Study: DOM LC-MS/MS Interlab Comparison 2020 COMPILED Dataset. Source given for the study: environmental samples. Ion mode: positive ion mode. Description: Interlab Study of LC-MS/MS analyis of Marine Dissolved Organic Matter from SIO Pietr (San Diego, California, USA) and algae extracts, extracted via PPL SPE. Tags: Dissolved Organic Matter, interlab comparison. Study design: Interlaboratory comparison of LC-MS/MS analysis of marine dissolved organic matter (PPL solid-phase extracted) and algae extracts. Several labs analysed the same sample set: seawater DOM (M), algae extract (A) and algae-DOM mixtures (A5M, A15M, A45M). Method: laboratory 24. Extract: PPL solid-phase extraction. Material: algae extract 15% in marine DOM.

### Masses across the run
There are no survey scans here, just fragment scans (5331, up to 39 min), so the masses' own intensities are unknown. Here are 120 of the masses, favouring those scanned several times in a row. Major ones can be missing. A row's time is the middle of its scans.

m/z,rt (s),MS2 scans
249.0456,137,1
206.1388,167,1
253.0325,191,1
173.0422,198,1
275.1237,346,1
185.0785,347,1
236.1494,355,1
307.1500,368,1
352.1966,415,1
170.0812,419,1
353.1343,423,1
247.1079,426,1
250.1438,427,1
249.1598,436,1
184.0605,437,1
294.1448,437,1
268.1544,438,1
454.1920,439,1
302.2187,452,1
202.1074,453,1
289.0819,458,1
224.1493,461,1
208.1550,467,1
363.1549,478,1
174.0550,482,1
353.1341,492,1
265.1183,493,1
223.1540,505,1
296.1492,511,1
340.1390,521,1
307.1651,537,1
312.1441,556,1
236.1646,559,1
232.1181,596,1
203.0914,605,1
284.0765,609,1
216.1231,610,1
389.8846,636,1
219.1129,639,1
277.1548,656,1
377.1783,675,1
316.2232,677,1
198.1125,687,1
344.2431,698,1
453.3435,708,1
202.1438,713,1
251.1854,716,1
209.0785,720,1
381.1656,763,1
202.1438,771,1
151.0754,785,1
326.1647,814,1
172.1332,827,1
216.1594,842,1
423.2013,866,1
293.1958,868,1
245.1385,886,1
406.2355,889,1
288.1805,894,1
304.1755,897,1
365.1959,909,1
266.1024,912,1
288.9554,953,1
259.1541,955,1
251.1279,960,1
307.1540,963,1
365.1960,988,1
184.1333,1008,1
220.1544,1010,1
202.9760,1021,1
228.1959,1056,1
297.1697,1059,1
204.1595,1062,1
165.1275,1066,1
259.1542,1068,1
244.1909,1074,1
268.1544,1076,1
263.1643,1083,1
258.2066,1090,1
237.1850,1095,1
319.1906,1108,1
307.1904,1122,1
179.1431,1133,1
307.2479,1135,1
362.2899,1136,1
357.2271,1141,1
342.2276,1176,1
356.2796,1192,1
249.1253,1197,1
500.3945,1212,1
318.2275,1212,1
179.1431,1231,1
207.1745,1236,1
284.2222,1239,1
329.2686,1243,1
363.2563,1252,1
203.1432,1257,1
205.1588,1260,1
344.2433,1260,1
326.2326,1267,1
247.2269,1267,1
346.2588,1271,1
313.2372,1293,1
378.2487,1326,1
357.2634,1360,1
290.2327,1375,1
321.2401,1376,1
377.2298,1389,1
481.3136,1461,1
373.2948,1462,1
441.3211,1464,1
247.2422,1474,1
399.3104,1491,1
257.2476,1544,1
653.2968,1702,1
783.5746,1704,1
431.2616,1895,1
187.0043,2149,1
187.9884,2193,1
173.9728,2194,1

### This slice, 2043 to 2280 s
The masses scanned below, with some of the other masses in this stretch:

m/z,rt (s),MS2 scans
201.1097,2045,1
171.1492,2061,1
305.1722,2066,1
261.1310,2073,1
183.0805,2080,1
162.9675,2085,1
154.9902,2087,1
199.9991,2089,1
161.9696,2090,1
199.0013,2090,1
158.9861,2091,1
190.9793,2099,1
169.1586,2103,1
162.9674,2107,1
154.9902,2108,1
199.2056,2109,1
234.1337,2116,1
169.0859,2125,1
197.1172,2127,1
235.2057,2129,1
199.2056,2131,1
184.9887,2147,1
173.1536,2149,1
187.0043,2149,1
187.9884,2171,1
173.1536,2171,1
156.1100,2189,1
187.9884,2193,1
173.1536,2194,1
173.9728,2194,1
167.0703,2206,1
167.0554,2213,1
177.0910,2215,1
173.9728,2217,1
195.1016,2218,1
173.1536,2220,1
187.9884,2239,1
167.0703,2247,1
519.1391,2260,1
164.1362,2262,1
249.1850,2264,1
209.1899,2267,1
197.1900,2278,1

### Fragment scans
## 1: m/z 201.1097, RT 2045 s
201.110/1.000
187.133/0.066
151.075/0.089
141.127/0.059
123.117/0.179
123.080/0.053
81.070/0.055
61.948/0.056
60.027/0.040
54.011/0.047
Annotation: Ion formula probably C8H18NaO4+. The call may need more than this one scan.

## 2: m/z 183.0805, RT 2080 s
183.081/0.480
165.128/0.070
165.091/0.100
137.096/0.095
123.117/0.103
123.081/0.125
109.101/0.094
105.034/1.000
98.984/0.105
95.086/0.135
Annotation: Likely formula C13H10O ([M+H]+, ion C13H11O+). Estimated probability 0.98.
Peaks: 105.034 C7H5O+ | 183.081 precursor
Structure candidates for C13H10O [M+H]+, most likely first: Benzophenone, O=C(c1ccccc1)c1ccccc1: 0.36 | other: 0.64

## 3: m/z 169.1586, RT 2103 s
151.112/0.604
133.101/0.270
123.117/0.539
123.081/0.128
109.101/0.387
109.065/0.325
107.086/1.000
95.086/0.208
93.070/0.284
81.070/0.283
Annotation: Likely formula C11H20O ([M+H]+, ion C11H21O+). Estimated probability 0.90.
Peaks: 81.070 C6H9+ | 95.086 C7H11+ | 107.086 C8H11+ | 109.101 C8H13+ | 123.117 C9H15+

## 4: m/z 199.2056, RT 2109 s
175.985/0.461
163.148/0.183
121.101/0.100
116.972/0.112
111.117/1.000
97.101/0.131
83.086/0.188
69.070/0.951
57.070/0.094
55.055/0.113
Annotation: Likely formula C13H26O ([M+H]+, ion C13H27O+). Estimated probability 0.96.
Peaks: 55.055 C4H7+ | 57.070 C4H9+ | 69.070 C5H9+ | 83.086 C6H11+ | 97.101 C7H13+ | 111.117 C8H15+

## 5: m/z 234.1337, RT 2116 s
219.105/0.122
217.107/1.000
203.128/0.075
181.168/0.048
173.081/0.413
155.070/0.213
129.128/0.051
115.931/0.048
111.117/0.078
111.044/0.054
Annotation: Lactone G (AA-DEG), O=C1CCCCC(=O)OCCOCCO1 or a close isomer (C10H16O5, [M+NH4]+). Estimated probability 0.90.
Peaks: 111.044 C6H7O2+ | 111.117 C8H15+ | 129.128 C8H17O+ | 155.070 C8H11O3+ | 173.081 C8H13O4+ | 217.107 C10H17O5+
Structure candidates for C10H16O5 [M+NH4]+, most likely first: Lactone G (AA-DEG), O=C1CCCCC(=O)OCCOCCO1: 0.45 | other: 0.55

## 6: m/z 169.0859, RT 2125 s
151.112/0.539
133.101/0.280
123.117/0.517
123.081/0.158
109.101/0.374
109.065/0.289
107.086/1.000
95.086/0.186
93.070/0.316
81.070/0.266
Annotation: Likely formula C9H12O3 ([M+H]+, ion C9H13O3+). Estimated probability 0.77.
Peaks: 81.070 C6H9+ | 93.070 C7H9+ | 95.086 C7H11+ | 107.086 C8H11+ | 109.065 C7H9O+ | 123.081 C8H11O+

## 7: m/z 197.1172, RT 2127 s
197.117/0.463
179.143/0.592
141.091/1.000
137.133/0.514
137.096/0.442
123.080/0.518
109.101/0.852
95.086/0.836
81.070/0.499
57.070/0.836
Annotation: Likely formula C11H16O3 ([M+H]+, ion C11H17O3+). Estimated probability 0.81.
Peaks: 57.070 C4H9+ | 81.070 C6H9+ | 95.086 C7H11+ | 109.101 C8H13+ | 123.080 C8H11O+ | 137.096 C9H13O+ | 141.091 C8H13O2+ | 197.117 precursor

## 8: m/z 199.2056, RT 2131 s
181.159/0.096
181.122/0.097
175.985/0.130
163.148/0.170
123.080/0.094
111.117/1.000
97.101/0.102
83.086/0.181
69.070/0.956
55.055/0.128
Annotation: Likely formula C13H26O ([M+H]+, ion C13H27O+). Estimated probability 0.96.
Peaks: 55.055 C4H7+ | 69.070 C5H9+ | 83.086 C6H11+ | 97.101 C7H13+ | 111.117 C8H15+

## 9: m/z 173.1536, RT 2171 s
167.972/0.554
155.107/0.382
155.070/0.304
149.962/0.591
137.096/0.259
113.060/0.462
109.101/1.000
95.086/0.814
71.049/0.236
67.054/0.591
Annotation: Likely formula C10H20O2 ([M+H]+, ion C10H21O2+). Estimated probability 0.95.
Peaks: 67.054 C5H7+ | 71.049 C4H7O+ | 95.086 C7H11+ | 109.101 C8H13+

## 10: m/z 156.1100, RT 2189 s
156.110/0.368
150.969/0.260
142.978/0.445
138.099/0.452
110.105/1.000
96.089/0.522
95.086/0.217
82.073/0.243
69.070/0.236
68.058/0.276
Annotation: The ion is C9H15O2+. What was isolated is the M+1 isotope of that ion.

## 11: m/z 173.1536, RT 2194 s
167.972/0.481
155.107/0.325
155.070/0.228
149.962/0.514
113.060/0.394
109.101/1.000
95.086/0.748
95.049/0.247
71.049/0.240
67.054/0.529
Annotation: Likely formula C10H20O2 ([M+H]+, ion C10H21O2+). Estimated probability 0.95.
Peaks: 67.054 C5H7+ | 71.049 C4H7O+ | 95.086 C7H11+ | 109.101 C8H13+

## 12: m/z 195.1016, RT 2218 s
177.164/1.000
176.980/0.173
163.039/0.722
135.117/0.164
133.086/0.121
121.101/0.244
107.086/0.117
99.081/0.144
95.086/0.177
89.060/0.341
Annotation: Likely formula C11H14O3 ([M+H]+, ion C11H15O3+).

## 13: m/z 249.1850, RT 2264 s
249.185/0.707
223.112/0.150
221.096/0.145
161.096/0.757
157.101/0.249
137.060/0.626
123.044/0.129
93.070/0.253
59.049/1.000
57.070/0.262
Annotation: Likely formula C16H24O2 ([M+H]+, ion C16H25O2+). Estimated probability 0.87.
Peaks: 57.070 C4H9+ | 59.049 C3H7O+ | 93.070 C7H9+ | 123.044 C7H7O2+ | 137.060 C8H9O2+ | 161.096 C11H13O+ | 249.185 precursor

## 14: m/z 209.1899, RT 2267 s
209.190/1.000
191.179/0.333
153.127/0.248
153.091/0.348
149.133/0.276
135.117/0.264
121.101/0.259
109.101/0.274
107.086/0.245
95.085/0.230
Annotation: The ion is C14H25O+. Estimated probability 1.00.
Peaks: 95.085 C7H11+ | 107.086 C8H11+ | 109.101 C8H13+ | 121.101 C9H13+ | 135.117 C10H15+ | 149.133 C11H17+ | 153.127 C10H17O+ | 191.179 C14H23+ | 209.190 precursor

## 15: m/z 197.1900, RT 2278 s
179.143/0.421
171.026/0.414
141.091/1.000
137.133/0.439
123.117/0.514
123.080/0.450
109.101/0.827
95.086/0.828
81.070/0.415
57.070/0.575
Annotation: Likely formula C13H24O ([M+H]+, ion C13H25O+). Estimated probability 0.91.
Peaks: 57.070 C4H9+ | 81.070 C6H9+ | 95.086 C7H11+ | 109.101 C8H13+ | 123.117 C9H15+ | 137.133 C10H17+

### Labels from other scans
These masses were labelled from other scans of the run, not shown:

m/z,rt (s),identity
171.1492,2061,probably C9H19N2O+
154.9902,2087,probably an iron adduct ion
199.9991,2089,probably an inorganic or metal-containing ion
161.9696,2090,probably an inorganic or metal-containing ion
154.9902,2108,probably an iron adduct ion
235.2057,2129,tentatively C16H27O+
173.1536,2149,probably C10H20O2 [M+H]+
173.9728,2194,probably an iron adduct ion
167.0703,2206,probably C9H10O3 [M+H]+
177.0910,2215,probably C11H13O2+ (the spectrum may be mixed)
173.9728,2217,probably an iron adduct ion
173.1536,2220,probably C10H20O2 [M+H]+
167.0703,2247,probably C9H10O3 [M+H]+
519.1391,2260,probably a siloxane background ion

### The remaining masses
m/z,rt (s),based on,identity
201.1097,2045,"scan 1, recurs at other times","tentatively C8H18NaO4+ (perhaps background, or a peak's tail)"
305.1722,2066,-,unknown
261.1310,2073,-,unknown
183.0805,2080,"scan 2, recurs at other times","probably C13H10O [M+H]+ (perhaps background, or a peak's tail)"
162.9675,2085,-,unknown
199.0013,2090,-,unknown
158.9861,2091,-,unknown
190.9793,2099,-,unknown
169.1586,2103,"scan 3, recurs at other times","probably C11H20O [M+H]+ (perhaps background, or a peak's tail)"
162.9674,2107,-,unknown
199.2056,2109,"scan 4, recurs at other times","probably C13H26O [M+H]+ (perhaps background, or a peak's tail)"
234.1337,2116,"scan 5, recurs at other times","Lactone G (AA-DEG) or an isomer, C10H16O5 [M+NH4]+, usually a lab contaminant (perhaps background, or a peak's tail)"
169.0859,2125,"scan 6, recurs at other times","probably C9H12O3 [M+H]+ (perhaps background, or a peak's tail)"
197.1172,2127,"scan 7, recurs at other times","probably C11H16O3 [M+H]+ (perhaps background, or a peak's tail)"
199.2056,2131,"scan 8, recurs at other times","probably C13H26O [M+H]+ (perhaps background, or a peak's tail)"
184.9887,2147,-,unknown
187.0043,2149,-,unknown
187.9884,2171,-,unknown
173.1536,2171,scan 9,probably C10H20O2 [M+H]+
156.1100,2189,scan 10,perhaps an isotope peak of C9H15O2+
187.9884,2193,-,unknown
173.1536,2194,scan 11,probably C10H20O2 [M+H]+
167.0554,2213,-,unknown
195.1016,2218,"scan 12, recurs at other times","probably C11H14O3 [M+H]+ (perhaps background, or a peak's tail)"
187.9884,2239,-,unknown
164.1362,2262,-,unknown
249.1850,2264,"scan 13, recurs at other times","probably C16H24O2 [M+H]+ (perhaps background, or a peak's tail)"
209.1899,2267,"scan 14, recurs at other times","C14H25O+ (perhaps background, or a peak's tail)"
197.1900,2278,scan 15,probably C13H24O [M+H]+